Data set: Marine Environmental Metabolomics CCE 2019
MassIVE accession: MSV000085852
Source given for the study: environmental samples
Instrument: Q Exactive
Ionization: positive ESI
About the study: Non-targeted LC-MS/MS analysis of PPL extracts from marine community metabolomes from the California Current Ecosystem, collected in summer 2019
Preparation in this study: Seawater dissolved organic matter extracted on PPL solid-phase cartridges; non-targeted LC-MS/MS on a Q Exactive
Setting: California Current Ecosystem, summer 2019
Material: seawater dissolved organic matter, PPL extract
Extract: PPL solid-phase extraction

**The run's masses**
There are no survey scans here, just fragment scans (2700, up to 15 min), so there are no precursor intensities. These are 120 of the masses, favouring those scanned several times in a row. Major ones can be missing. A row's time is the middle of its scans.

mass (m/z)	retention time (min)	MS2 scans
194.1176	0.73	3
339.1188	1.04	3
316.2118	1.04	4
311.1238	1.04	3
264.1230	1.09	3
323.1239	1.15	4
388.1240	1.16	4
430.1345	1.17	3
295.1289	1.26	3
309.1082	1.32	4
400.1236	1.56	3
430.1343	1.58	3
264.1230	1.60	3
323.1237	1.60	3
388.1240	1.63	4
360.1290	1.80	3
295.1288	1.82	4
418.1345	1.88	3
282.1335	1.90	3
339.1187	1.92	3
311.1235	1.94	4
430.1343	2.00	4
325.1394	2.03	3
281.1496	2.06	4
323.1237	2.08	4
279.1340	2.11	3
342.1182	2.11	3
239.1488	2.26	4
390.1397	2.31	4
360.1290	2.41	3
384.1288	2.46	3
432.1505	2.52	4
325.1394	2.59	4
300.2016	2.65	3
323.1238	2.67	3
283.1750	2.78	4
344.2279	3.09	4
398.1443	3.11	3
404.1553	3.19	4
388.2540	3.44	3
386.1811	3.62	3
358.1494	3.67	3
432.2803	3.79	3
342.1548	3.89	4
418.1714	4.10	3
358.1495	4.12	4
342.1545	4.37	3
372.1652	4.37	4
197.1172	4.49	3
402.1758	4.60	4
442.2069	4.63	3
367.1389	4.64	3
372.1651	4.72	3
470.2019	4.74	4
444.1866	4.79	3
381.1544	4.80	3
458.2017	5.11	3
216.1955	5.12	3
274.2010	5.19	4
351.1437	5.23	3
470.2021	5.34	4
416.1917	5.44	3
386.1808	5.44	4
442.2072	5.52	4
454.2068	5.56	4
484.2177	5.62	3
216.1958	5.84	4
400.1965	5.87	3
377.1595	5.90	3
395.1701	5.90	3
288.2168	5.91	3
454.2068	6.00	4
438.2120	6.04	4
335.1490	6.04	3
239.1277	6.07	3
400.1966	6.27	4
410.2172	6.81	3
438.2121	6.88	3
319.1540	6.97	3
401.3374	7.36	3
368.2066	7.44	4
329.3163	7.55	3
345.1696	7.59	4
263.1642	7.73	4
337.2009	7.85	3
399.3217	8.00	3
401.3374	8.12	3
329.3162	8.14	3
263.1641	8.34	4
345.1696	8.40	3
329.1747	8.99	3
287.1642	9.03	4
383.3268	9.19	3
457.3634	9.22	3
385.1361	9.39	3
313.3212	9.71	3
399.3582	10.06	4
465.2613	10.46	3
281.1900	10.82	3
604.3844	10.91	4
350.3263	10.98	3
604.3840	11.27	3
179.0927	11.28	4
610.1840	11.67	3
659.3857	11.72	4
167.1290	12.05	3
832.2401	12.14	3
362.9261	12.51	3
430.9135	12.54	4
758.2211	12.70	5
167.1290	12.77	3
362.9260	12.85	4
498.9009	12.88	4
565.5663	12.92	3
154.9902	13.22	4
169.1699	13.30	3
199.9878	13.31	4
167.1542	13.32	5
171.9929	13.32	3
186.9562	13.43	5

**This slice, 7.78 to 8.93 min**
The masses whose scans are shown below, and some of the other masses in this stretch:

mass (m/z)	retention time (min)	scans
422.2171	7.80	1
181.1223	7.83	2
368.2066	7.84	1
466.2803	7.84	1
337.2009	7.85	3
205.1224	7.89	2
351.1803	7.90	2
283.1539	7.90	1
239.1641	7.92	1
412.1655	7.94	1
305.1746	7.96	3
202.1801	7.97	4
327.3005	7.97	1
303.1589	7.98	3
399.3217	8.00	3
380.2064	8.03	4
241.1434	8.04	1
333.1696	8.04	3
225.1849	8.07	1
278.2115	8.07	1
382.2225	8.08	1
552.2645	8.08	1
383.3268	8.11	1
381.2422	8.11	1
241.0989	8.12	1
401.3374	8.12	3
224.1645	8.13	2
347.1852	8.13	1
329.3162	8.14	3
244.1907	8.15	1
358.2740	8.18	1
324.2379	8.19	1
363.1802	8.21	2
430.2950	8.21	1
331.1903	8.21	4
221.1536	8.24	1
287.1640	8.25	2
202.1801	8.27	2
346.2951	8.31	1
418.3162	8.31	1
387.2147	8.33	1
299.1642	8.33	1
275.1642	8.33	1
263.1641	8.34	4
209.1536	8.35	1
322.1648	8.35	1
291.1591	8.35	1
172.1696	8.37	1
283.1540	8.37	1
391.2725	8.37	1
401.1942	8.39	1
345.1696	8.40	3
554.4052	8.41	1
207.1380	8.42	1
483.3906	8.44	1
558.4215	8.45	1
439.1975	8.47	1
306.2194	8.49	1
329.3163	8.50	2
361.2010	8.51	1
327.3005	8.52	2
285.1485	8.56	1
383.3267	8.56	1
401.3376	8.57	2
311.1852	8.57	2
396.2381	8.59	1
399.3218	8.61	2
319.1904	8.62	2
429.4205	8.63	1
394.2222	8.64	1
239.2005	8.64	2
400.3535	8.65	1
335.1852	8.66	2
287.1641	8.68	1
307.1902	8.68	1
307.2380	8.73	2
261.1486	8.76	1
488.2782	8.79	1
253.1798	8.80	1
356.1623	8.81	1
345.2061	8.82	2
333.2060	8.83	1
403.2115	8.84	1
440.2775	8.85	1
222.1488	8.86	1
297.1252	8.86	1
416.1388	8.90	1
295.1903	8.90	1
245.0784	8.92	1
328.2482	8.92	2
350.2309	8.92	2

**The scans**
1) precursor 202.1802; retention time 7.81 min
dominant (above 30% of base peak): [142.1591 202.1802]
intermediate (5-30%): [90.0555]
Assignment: Ion C11H24NO2+, likely [M+H]+ of C11H23NO2; structure open. (p = 0.97). Class: Carboxylic acids and derivatives.
Annotated peaks: 90.0555: C3H8NO2+ (C8H16 lost); 142.1591: C9H20N+ (C2H4O2 lost); 202.1802: C11H24NO2+ (precursor)

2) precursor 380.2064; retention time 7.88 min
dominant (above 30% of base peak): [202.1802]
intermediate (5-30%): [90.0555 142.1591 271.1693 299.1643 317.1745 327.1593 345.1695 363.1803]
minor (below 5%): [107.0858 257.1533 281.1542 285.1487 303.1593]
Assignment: Composition C20H30NO6+; not identified further. (p = 0.91).
Annotated peaks: 202.1802: C11H24NO2+ (C9H6O4 lost); 271.1693: C18H23O2+ (C2H7NO4 lost); 299.1643: C19H23O3+; 327.1593: C20H23O4+ (2 H2O + NH3 lost); 363.1803: C20H27O6+ (NH3 lost)

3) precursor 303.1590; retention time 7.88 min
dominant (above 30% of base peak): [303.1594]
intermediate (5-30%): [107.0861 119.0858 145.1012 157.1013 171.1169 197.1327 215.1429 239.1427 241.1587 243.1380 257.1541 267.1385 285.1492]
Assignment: Composition C18H23O4+; not identified further. (p = 1.00).
Annotated peaks: 107.0861: C8H11+ (C10H12O4 lost); 119.0858: C9H11+ (C9H12O4 lost); 157.1013: C12H13+ (C6H10O4 lost); 171.1169: C13H15+ (C5H8O4 lost); 197.1327: C15H17+ (C3H6O4 lost); 215.1429: C15H19O+ (C3H4O3 lost); 241.1587: C17H21O+ (CH2O3 lost); 243.1380: C16H19O2+ (C2H4O2 lost); 257.1541: C17H21O2+ (CH2O2 lost); 267.1385: C18H19O2+ (2 H2O lost); 285.1492: C18H21O3+ (H2O lost); 303.1594: C18H23O4+ (precursor)

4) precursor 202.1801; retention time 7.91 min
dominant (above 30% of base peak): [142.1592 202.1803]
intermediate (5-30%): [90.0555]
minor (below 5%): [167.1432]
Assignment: Ion C11H24NO2+, likely [M+H]+ of C11H23NO2; structure open. (p = 0.98). Class: Carboxylic acids and derivatives.
Possible structures for C11H23NO2 [M+H]+ (probability): CCCCCC(CC)NC(C)C(=O)O (0.27); other (0.73)
Annotated peaks: 90.0555: C3H8NO2+ (C8H16 lost); 142.1592: C9H20N+ (C2H4O2 lost); 202.1803: C11H24NO2+ (precursor)

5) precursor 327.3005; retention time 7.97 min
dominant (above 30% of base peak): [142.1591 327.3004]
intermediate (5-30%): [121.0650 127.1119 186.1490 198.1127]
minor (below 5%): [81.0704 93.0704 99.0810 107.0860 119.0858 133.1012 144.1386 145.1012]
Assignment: Tentative composition C19H39N2O2+. (p = 0.80).
Annotated peaks: 81.0704: C6H9+; 93.0704: C7H9+; 99.0810: C6H11O+; 107.0860: C8H11+; 119.0858: C9H11+; 121.0650: C8H9O+; 127.1119: C8H15O+; 133.1012: C10H13+; 142.1591: C9H20N+ (C10H19NO2 lost); 144.1386: C8H18NO+ (C11H21NO lost); 186.1490: C10H20NO2+ (C9H19N lost); 327.3004: C19H39N2O2+ (precursor)

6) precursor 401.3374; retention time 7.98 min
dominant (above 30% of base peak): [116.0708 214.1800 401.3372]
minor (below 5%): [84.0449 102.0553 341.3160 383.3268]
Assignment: Ion C22H45N2O4+, likely [M+H]+ of C22H44N2O4; structure open. (p = 0.97).
Annotated peaks: 116.0708: C5H10NO2+; 214.1800: C12H24NO2+ (C10H21NO2 lost); 401.3372: C22H45N2O4+ (precursor)

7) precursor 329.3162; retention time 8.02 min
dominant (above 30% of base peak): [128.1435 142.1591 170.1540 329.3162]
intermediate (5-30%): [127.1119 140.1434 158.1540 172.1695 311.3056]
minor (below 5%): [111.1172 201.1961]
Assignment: Composition C19H41N2O2+; not identified further. (p = 0.96).
Annotated peaks: 127.1119: C8H15O+; 128.1435: C8H18N+; 140.1434: C9H18N+ (C10H23NO2 lost); 142.1591: C9H20N+ (C10H21NO2 lost); 158.1540: C9H20NO+ (C10H21NO lost); 170.1540: C10H20NO+ (C9H21NO lost); 172.1695: C10H22NO+ (C9H19NO lost); 329.3162: C19H41N2O2+ (precursor)

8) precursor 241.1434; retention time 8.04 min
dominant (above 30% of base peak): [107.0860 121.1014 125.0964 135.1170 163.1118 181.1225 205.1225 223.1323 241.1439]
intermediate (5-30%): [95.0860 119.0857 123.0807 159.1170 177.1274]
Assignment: Ion C13H21O4+, likely [M+H]+ of C13H20O4; structure open. (p = 0.96).
Annotated peaks: 95.0860: C7H11+ (C6H10O4 lost); 107.0860: C8H11+ (C5H10O4 lost); 119.0857: C9H11+ (C4H10O4 lost); 121.1014: C9H13+ (C4H8O4 lost); 123.0807: C8H11O+ (C5H10O3 lost); 125.0964: C8H13O+ (C5H8O3 lost); 135.1170: C10H15+ (C3H6O4 lost); 159.1170: C12H15+; 163.1118: C11H15O+ (C2H6O3 lost); 177.1274: C12H17O+ (CH2O2 + H2O lost); 181.1225: C11H17O2+ (C2H4O2 lost); 205.1225: C13H17O2+ (2 H2O lost); 241.1439: C13H21O4+ (precursor)

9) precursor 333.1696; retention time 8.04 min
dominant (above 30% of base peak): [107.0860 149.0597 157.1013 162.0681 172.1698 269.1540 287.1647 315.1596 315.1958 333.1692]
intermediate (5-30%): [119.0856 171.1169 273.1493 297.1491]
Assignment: Composition C19H25O5+; not identified further. (p = 1.00).
Annotated peaks: 107.0860: C8H11+; 119.0856: C9H11+; 149.0597: C9H9O2+ (C10H16O3 lost); 157.1013: C12H13+ (C7H12O5 lost); 162.0681: C10H10O2+•; 171.1169: C13H15+ (C6H10O5 lost); 269.1540: C18H21O2+ (CH2O2 + H2O lost); 273.1493: C17H21O3+ (C2H4O2 lost); 287.1647: C18H23O3+ (CH2O2 lost); 297.1491: C19H21O3+ (2 H2O lost); 315.1596: C19H23O4+ (H2O lost); 333.1692: C19H25O5+ (precursor)

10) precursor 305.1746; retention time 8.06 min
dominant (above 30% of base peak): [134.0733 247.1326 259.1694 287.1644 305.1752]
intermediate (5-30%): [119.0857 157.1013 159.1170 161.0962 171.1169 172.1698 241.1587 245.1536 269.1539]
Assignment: Composition C18H25O4+; not identified further. (p = 1.00).
Annotated peaks: 119.0857: C9H11+ (C9H14O4 lost); 134.0733: C9H10O+•; 157.1013: C12H13+ (C6H12O4 lost); 159.1170: C12H15+ (C6H10O4 lost); 161.0962: C11H13O+ (C7H12O3 lost); 171.1169: C13H15+ (C5H10O4 lost); 241.1587: C17H21O+ (CH2O2 + H2O lost); 245.1536: C16H21O2+ (C2H4O2 lost); 259.1694: C17H23O2+ (CH2O2 lost); 269.1539: C18H21O2+ (2 H2O lost); 287.1644: C18H23O3+ (H2O lost); 305.1752: C18H25O4+ (precursor)

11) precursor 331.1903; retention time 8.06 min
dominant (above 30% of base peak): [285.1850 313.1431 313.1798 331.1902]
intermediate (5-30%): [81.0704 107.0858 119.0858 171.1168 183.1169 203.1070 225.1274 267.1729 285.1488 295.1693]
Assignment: Composition C20H27O4+; not identified further. (p = 1.00).
Annotated peaks: 81.0704: C6H9+; 107.0858: C8H11+; 119.0858: C9H11+; 171.1168: C13H15+ (C7H12O4 lost); 183.1169: C14H15+ (C6H12O4 lost); 203.1070: C13H15O2+ (C7H12O2 lost); 225.1274: C16H17O+ (C4H10O3 lost); 285.1488: C18H21O3+ (C2H6O lost); 285.1850: C19H25O2+ (CH2O2 lost); 295.1693: C20H23O2+ (2 H2O lost); 313.1798: C20H25O3+ (H2O lost); 331.1902: C20H27O4+ (precursor)

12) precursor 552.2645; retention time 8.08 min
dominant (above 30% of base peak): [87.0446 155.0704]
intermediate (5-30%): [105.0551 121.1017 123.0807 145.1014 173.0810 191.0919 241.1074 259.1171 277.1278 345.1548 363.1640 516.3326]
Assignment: Likely CC(O)CC(=O)OC(C)CC(=O)OC(C)CC(=O)OC(C)CC(=O)OC(C)CC(=O)OC(C)CC(=O)O (C24H38O13, [M+NH4]+). (p = 0.73). Class: Carboxylic acids and derivatives.
Possible structures for C24H38O13 [M+NH4]+ (probability): CC(O)CC(=O)OC(C)CC(=O)OC(C)CC(=O)OC(C)CC(=O)OC(C)CC(=O)OC(C)CC(=O)O (0.73); other (0.27)
Annotated peaks: 87.0446: C4H7O2+; 105.0551: C4H9O3+; 121.1017: C9H13+; 123.0807: C8H11O+; 155.0704: C8H11O3+; 173.0810: C8H13O4+; 191.0919: C8H15O5+; 241.1074: C12H17O5+; 345.1548: C16H25O8+

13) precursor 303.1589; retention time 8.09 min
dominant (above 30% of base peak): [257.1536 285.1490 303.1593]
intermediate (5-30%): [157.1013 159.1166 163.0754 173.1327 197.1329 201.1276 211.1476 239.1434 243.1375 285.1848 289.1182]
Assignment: Composition C18H23O4+; not identified further. (p = 0.99).
Possible structures for C18H22O4 [M+H]+ (probability): CC(=O)C=CC=C(C)C=CC1=C(C)C(=O)CCC1(C)C(=O)O (in silico) (0.13); CC(C=CC=C(C)C(=O)O)=CC=CC=C(C)C=C(C)C(=O)O (0.08); CC(=O)C=CC=C(C)C=CC1=C(C(=O)O)C(=O)CCC1(C)C (in silico) (0.03); other (0.76)
Annotated peaks: 157.1013: C12H13+ (C6H10O4 lost); 159.1166: C12H15+ (C6H8O4 lost); 163.0754: C10H11O2+ (C8H12O2 lost); 173.1327: C13H17+ (C5H6O4 lost); 197.1329: C15H17+ (C3H6O4 lost); 201.1276: C14H17O+ (C4H6O3 lost); 239.1434: C17H19O+ (CH2O2 + H2O lost); 257.1536: C17H21O2+ (CH2O2 lost); 285.1490: C18H21O3+ (H2O lost); 303.1593: C18H23O4+ (precursor)

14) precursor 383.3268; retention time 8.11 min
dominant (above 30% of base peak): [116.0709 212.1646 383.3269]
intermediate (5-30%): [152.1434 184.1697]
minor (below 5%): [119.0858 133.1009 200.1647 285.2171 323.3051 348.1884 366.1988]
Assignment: Ion C22H43N2O3+, likely [M+H]+ of C22H42N2O3; structure open. (p = 0.85).
Annotated peaks: 116.0709: C5H10NO2+; 152.1434: C10H18N+; 184.1697: C11H22NO+ (C11H21NO2 lost); 212.1646: C12H22NO2+ (C10H21NO lost); 383.3269: C22H43N2O3+ (precursor)

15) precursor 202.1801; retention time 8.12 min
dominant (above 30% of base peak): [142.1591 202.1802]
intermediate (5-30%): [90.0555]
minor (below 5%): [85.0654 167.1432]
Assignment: Ion C11H24NO2+, likely [M+H]+ of C11H23NO2; structure open. (p = 0.98). Class: Carboxylic acids and derivatives.
Possible structures for C11H23NO2 [M+H]+ (probability): CCCCCC(CC)NC(C)C(=O)O (0.27); other (0.73)
Annotated peaks: 90.0555: C3H8NO2+ (C8H16 lost); 142.1591: C9H20N+ (C2H4O2 lost); 202.1802: C11H24NO2+ (precursor)

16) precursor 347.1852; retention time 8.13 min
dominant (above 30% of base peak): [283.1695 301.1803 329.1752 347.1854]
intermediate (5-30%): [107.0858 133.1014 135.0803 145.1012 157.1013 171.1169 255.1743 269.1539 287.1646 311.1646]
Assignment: Composition C20H27O5+; not identified further. (p = 1.00).
Annotated peaks: 107.0858: C8H11+; 133.1014: C10H13+; 135.0803: C9H11O+; 157.1013: C12H13+ (C8H14O5 lost); 171.1169: C13H15+ (C7H12O5 lost); 255.1743: C18H23O+ (C2H4O4 lost); 269.1539: C18H21O2+ (C2H6O3 lost); 283.1695: C19H23O2+ (CH2O2 + H2O lost); 287.1646: C18H23O3+ (C2H4O2 lost); 301.1803: C19H25O3+ (CH2O2 lost); 311.1646: C20H23O3+ (2 H2O lost); 329.1752: C20H25O4+ (H2O lost); 347.1854: C20H27O5+ (precursor)

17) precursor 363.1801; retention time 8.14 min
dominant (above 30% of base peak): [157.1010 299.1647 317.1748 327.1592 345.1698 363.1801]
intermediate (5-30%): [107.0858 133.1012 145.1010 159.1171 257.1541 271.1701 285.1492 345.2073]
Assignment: Composition C20H27O6+; not identified further. (p = 1.00).
Annotated peaks: 107.0858: C8H11+; 133.1012: C10H13+; 157.1010: C12H13+; 159.1171: C12H15+; 257.1541: C17H21O2+ (C3H6O4 lost); 271.1701: C18H23O2+ (C2H4O4 lost); 285.1492: C18H21O3+ (C2H6O3 lost); 299.1647: C19H23O3+ (CH2O2 + H2O lost); 317.1748: C19H25O4+ (CH2O2 lost); 327.1592: C20H23O4+ (2 H2O lost); 345.1698: C20H25O5+ (H2O lost); 363.1801: C20H27O6+ (precursor)

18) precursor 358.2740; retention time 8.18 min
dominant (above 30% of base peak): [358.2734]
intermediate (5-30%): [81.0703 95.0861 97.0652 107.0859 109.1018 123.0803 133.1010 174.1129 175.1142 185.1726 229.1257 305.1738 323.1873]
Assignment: Tentative composition C23H36NO2+. (p = 0.69).
Possible structures for C23H32O2 [M+NH4]+ (probability): Medrogestone, CC(=O)C1(C)CCC2C3C=C(C)C4=CC(=O)CCC4(C)C3CCC21C (0.07); COc1cc(C)c2c(c1)CC1C2(C)CCC2C(C)(C)C(=O)CCC21C (0.03); other (0.90)
Annotated peaks: 81.0703: C6H9+; 95.0861: C7H11+; 97.0652: C6H9O+; 107.0859: C8H11+; 109.1018: C8H13+; 123.0803: C8H11O+; 133.1010: C10H13+; 358.2734: C23H36NO2+ (precursor)

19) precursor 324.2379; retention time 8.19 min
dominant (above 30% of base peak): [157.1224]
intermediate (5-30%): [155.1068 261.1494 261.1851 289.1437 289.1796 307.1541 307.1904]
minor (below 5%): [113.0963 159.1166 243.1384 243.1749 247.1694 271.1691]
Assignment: [M+NH4]+ of C15H30O6; a weak lead is 2-[2-[2-(2-hydroxyethoxy)ethoxy]ethoxy]ethyl heptanoate, CCCCCCC(=O)OCCOCCOCCOCCO or something close to it. (p = 0.51).
Possible structures for C15H30O6 [M+NH4]+ (probability): 2-[2-[2-(2-hydroxyethoxy)ethoxy]ethoxy]ethyl heptanoate, CCCCCCC(=O)OCCOCCOCCOCCO (0.41); other (0.59)
Annotated peaks: 155.1068: C9H15O2+; 157.1224: C9H17O2+

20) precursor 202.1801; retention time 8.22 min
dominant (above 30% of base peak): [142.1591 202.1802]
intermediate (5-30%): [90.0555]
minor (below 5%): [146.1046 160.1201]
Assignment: Ion C11H24NO2+, likely [M+H]+ of C11H23NO2; structure open. (p = 0.87). Class: Carboxylic acids and derivatives.
Possible structures for C11H23NO2 [M+H]+ (probability): 3-(octylamino)propanoic acid, CCCCCCCCNCCC(=O)O (0.12); 2-methoxy-N-octylacetamide, CCCCCCCCNC(=O)COC (0.05); 3-(6-methylheptylamino)propanoic acid, CC(C)CCCCCNCCC(=O)O (0.04); other (0.79)
Annotated peaks: 90.0555: C3H8NO2+ (C8H16 lost); 142.1591: C9H20N+ (C2H4O2 lost); 202.1802: C11H24NO2+ (precursor)

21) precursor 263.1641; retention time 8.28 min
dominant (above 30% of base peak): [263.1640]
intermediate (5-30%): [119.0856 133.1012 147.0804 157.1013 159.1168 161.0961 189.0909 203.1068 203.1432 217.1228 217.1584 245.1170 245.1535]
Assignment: Composition C16H23O3+; not identified further. (p = 1.00).
Annotated peaks: 119.0856: C9H11+ (C7H12O3 lost); 133.1012: C10H13+ (C6H10O3 lost); 147.0804: C10H11O+ (C6H12O2 lost); 157.1013: C12H13+ (C4H10O3 lost); 159.1168: C12H15+ (C4H8O3 lost); 161.0961: C11H13O+ (C5H10O2 lost); 189.0909: C12H13O2+ (C4H10O lost); 203.1068: C13H15O2+ (C3H8O lost); 203.1432: C14H19O+ (C2H4O2 lost); 217.1228: C14H17O2+ (C2H6O lost); 263.1640: C16H23O3+ (precursor)

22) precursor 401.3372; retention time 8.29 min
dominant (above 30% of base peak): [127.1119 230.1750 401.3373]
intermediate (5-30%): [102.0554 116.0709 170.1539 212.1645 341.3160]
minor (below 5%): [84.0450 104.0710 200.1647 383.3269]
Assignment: Tentative composition C22H45N2O4+. (p = 0.63).
Annotated peaks: 102.0554: C4H8NO2+; 104.0710: C4H10NO2+; 116.0709: C5H10NO2+; 127.1119: C8H15O+; 170.1539: C10H20NO+; 212.1645: C12H22NO2+ (C10H23NO2 lost); 230.1750: C12H24NO3+ (C10H21NO lost); 401.3373: C22H45N2O4+ (precursor)

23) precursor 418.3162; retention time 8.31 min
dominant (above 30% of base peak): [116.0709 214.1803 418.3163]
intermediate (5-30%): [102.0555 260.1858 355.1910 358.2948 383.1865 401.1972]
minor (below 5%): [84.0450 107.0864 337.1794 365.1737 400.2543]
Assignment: Tentative formulas, best first: C22H44NO6+ 0.57. Assuming C22H44NO6+: peaks explained: 260.1858 C13H26NO4+, 214.1803 C12H24NO2+.

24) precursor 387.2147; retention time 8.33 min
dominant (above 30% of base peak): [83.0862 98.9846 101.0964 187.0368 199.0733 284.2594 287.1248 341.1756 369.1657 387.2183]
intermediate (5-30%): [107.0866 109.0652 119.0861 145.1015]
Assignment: Ion C16H36O8P+, likely [M+H]+ of C16H35O8P; structure open. (p = 0.82). Class: Organic phosphoric acids and derivatives.
Possible structures for C16H35O8P [M+H]+ (probability): CCCCOCCOP(=O)(OCCOCCO)OCCOCCCC (in silico) (0.15); other (0.85)
Annotated peaks: 83.0862: C6H11+; 98.9846: H4O4P+; 101.0964: C6H13O+; 107.0866: C8H11+; 109.0652: C7H9O+; 119.0861: C9H11+; 187.0368: C4H12O6P+; 199.0733: C6H16O5P+ (C10H20O3 lost); 387.2183: C16H36O8P+ (precursor)

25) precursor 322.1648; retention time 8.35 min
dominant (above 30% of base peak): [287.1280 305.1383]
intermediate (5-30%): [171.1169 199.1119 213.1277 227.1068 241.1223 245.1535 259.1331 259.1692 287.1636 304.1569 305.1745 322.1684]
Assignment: Ion C17H24NO5+, likely [M+NH4]+ of C17H20O5; structure open.

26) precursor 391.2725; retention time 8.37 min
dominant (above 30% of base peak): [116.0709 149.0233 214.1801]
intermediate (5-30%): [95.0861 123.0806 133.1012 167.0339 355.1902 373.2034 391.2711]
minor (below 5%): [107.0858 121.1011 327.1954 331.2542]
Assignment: Fragments with one fitting formula: 149.0233 C8H5O3+, 133.1012 C10H13+, 123.0806 C8H11O+, 116.0709 C5H10NO2+, 95.0861 C7H11+.

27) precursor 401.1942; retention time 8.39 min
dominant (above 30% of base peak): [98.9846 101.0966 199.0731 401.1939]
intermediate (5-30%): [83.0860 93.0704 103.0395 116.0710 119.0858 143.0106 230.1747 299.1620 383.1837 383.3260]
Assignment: Tentative composition C16H34O9P+. (p = 0.68).
Possible structures for C16H33O9P [M+H]+ (probability): CCCCOCCOP(=O)(OCCOCCCC)OCCOCC(=O)O (in silico) (0.12); other (0.88)
Annotated peaks: 83.0860: C6H11+; 93.0704: C7H9+; 98.9846: H4O4P+; 101.0966: C6H13O+; 103.0395: C4H7O3+; 119.0858: C9H11+; 143.0106: C2H8O5P+; 199.0731: C6H16O5P+; 299.1620: C12H28O6P+ (C4H6O3 lost); 383.1837: C16H32O8P+ (H2O lost); 401.1939: C16H34O9P+ (precursor)

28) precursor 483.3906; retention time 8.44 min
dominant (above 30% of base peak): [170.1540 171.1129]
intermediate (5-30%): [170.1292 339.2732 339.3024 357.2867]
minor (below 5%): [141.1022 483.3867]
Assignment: Tentative formulas, best first: C26H51N4O4+ 0.87. Top candidate: [M+H]+ of C26H50N4O4. Assuming C26H51N4O4+: assigned product ions: 357.2867 C18H37N4O3+, 339.3024 C20H39N2O2+, 171.1129 C8H15N2O2+, 170.1540 C10H20NO+, 170.1292 C8H16N3O+.

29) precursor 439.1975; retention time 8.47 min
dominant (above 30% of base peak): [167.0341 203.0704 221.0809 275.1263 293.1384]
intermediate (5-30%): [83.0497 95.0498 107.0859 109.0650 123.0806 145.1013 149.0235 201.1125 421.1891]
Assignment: Tentative formulas, best first: C23H27N4O5+ 0.90. Top candidate: [M+H]+ of C23H26N4O5. Assuming C23H27N4O5+: peaks explained: 421.1891 C23H25N4O4+, 221.0809 C12H13O4+, 203.0704 C12H11O3+, 201.1125 C10H17O4+, 167.0341 C8H7O4+, 149.0235 C8H5O3+, 123.0806 C8H11O+, 109.0650 C7H9O+, 107.0859 C8H11+, 95.0498 C6H7O+, 83.0497 C5H7O+. Neutral losses: H2O to 421.1891.

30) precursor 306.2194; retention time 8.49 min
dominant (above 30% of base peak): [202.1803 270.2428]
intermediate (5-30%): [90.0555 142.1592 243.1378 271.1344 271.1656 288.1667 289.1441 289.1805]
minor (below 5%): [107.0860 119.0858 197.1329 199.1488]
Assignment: Neutral losses: HCl to 270.2428. Fragments with one fitting formula: 142.1592 C9H20N+, 90.0555 C3H8NO2+.

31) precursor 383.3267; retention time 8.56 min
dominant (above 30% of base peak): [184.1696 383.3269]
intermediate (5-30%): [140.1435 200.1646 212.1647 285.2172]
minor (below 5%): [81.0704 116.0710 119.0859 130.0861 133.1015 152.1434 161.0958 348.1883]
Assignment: Tentative composition C22H43N2O3+. This spectrum alone may not be enough to confirm it. (p = 0.59).
Annotated peaks: 81.0704: C6H9+; 116.0710: C5H10NO2+; 119.0859: C9H11+; 130.0861: C6H12NO2+; 133.1015: C10H13+; 140.1435: C9H18N+; 152.1434: C10H18N+; 161.0958: C11H13O+; 184.1696: C11H22NO+ (C11H21NO2 lost); 200.1646: C11H22NO2+ (C11H21NO lost); 212.1647: C12H22NO2+ (C10H21NO lost); 383.3269: C22H43N2O3+ (precursor)

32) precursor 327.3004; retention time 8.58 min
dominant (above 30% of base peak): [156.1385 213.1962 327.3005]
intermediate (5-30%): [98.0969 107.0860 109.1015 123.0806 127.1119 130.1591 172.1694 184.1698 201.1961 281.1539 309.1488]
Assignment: Ion C19H39N2O2+, likely [M+H]+ of C19H38N2O2; structure open. This scan alone may not settle the call. (p = 0.79).
Annotated peaks: 98.0969: C6H12N+; 107.0860: C8H11+; 109.1015: C8H13+; 123.0806: C8H11O+; 127.1119: C8H15O+; 130.1591: C8H20N+ (C11H19NO2 lost); 156.1385: C9H18NO+ (C10H21NO lost); 172.1694: C10H22NO+ (C9H17NO lost); 184.1698: C11H22NO+ (C8H17NO lost); 201.1961: C11H25N2O+ (C8H14O lost); 213.1962: C12H25N2O+ (C7H14O lost); 327.3005: C19H39N2O2+ (precursor)

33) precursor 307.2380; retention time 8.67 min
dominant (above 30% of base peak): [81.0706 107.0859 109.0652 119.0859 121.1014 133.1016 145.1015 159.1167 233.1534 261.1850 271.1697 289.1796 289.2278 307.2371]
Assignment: Tentative composition C18H31N2O2+. (p = 0.84).
Annotated peaks: 81.0706: C6H9+; 107.0859: C8H11+; 109.0652: C7H9O+ (C11H22N2O lost); 119.0859: C9H11+ (C9H20N2O2 lost); 121.1014: C9H13+ (C9H18N2O2 lost); 133.1016: C10H13+ (C8H18N2O2 lost); 159.1167: C12H15+ (C6H16N2O2 lost); 261.1850: C17H25O2+ (CH6N2 lost); 289.2278: C18H29N2O+ (H2O lost); 307.2371: C18H31N2O2+ (precursor)

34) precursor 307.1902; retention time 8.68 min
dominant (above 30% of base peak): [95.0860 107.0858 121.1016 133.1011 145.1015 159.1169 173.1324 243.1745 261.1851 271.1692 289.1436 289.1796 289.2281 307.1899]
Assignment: Composition C18H27O4+; not identified further. (p = 1.00).
Annotated peaks: 95.0860: C7H11+; 107.0858: C8H11+; 121.1016: C9H13+ (C9H14O4 lost); 133.1011: C10H13+ (C8H14O4 lost); 159.1169: C12H15+ (C6H12O4 lost); 173.1324: C13H17+ (C5H10O4 lost); 243.1745: C17H23O+ (CH2O2 + H2O lost); 261.1851: C17H25O2+ (CH2O2 lost); 307.1899: C18H27O4+ (precursor)

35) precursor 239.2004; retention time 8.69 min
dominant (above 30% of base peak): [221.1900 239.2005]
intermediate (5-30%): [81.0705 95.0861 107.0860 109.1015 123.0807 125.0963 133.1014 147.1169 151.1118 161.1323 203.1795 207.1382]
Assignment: Ion C15H27O2+, likely [M+H]+ of C15H26O2; structure open. (p = 0.84).
Annotated peaks: 81.0705: C6H9+ (C9H18O2 lost); 95.0861: C7H11+ (C8H16O2 lost); 107.0860: C8H11+ (C7H16O2 lost); 109.1015: C8H13+ (C7H14O2 lost); 123.0807: C8H11O+ (C7H16O lost); 125.0963: C8H13O+ (C7H14O lost); 151.1118: C10H15O+ (C5H12O lost); 161.1323: C12H17+; 203.1795: C15H23+ (2 H2O lost); 221.1900: C15H25O+ (H2O lost); 239.2005: C15H27O2+ (precursor)

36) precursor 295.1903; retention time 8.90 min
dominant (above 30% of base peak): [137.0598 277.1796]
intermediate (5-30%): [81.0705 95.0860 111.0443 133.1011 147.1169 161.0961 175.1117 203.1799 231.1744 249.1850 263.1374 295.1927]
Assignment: Ion C17H27O4+, likely [M+H]+ of C17H26O4; structure open. (p = 0.83).
Annotated peaks: 81.0705: C6H9+; 95.0860: C7H11+; 111.0443: C6H7O2+ (C11H20O2 lost); 133.1011: C10H13+ (C7H14O4 lost); 137.0598: C8H9O2+ (C9H18O2 lost); 147.1169: C11H15+ (C6H12O4 lost); 161.0961: C11H13O+ (C6H14O3 lost); 175.1117: C12H15O+ (C5H12O3 lost); 203.1799: C15H23+ (C2H4O4 lost); 231.1744: C16H23O+ (CH2O2 + H2O lost); 249.1850: C16H25O2+ (CH2O2 lost); 295.1927: C17H27O4+ (precursor)

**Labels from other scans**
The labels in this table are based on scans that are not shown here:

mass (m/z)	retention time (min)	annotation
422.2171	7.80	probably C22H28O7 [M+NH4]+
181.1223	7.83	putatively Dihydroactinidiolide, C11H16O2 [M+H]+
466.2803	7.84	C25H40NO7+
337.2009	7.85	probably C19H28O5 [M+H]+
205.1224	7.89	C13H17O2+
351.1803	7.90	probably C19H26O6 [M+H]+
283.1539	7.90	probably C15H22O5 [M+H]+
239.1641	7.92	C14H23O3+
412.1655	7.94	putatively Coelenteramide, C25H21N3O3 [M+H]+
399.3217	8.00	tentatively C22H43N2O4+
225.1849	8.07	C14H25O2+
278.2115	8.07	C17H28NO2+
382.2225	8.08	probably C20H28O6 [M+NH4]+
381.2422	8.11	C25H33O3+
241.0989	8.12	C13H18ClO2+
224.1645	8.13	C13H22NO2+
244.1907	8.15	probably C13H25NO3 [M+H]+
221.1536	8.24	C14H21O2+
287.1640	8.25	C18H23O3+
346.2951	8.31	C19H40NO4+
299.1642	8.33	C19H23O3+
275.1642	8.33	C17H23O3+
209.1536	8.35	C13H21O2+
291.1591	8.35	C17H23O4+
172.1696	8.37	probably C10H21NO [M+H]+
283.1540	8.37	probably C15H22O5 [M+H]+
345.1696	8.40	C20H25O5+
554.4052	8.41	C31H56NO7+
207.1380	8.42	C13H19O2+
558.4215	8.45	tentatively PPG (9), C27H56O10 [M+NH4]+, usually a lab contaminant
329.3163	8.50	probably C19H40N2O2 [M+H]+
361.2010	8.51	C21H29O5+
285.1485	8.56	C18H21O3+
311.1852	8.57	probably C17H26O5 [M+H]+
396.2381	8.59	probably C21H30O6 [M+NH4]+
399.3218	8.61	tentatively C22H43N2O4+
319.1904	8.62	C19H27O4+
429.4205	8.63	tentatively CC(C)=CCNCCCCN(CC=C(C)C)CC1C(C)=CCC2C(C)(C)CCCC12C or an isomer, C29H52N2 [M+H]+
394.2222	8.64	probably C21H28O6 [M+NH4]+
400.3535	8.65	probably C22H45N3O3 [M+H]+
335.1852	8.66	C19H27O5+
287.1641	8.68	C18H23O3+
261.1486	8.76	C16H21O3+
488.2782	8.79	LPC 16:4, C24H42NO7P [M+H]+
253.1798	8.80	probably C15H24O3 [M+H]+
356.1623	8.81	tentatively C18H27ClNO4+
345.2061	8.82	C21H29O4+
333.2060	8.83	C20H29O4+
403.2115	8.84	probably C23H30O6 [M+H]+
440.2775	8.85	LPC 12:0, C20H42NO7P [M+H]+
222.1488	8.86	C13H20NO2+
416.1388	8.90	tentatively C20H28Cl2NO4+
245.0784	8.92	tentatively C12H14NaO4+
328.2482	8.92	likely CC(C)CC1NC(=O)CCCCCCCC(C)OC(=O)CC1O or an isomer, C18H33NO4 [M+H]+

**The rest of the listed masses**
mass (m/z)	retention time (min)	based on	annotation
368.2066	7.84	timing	probably [M+NH4]+ of the molecule that gives 351.1803 (C19H26O6)
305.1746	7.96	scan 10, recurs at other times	C18H25O4+ (perhaps background, or a peak's tail)
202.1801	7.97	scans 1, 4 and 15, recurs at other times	probably C11H23NO2 [M+H]+ (perhaps background, or a peak's tail)
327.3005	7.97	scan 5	tentatively C19H39N2O2+
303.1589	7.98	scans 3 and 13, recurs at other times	C18H23O4+ (perhaps background, or a peak's tail)
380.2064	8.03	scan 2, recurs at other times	C20H30NO6+ (perhaps background, or a peak's tail)
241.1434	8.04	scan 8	probably C13H20O4 [M+H]+
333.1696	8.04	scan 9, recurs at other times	C19H25O5+ (perhaps background, or a peak's tail)
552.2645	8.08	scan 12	likely CC(O)CC(=O)OC(C)CC(=O)OC(C)CC(=O)OC(C)CC(=O)OC(C)CC(=O)OC(C)CC(=O)O, C24H38O13 [M+NH4]+, usually a lab contaminant
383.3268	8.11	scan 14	probably C22H42N2O3 [M+H]+
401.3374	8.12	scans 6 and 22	probably C22H44N2O4 [M+H]+
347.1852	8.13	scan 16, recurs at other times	C20H27O5+ (perhaps background, or a peak's tail)
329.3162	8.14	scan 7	C19H41N2O2+
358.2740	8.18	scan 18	tentatively C23H36NO2+
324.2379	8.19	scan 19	tentatively 2-[2-[2-(2-hydroxyethoxy)ethoxy]ethoxy]ethyl heptanoate or an isomer, C15H30O6 [M+NH4]+, usually a lab contaminant
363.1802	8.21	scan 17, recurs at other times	C20H27O6+ (perhaps background, or a peak's tail)
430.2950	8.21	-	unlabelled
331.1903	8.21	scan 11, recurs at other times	C20H27O4+ (perhaps background, or a peak's tail)
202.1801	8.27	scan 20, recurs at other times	probably C11H23NO2 [M+H]+ (perhaps background, or a peak's tail)
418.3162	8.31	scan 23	unlabelled
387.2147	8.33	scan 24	probably C16H35O8P [M+H]+
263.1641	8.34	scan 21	C16H23O3+
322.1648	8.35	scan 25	probably C17H20O5 [M+NH4]+
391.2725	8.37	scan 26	unlabelled
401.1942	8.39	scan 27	tentatively C16H34O9P+
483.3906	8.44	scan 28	unlabelled
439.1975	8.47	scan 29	unlabelled
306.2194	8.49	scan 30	unlabelled
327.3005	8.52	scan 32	probably C19H38N2O2 [M+H]+
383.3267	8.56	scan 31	tentatively C22H43N2O3+
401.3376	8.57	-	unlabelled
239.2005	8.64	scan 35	probably C15H26O2 [M+H]+
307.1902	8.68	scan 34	C18H27O4+
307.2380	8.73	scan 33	tentatively C18H31N2O2+
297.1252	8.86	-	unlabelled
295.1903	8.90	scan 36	probably C17H26O4 [M+H]+
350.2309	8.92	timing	probably [M+Na]+ of the molecule that gives 328.2482 (likely CC(C)CC1NC(=O)CCCCCCCC(C)OC(=O)CC1O or an isomer)

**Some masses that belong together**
- At 7.90 min, 2 masses probably come from one molecule, C19H26O6: 351.1803 [M+H]+ and 368.2066 [M+NH4]+.
- At 8.92 min, 2 masses probably come from one molecule, likely CC(C)CC1NC(=O)CCCCCCCC(C)OC(=O)CC1O or an isomer (C18H33NO4): 328.2482 [M+H]+ and 350.2309 [M+Na]+.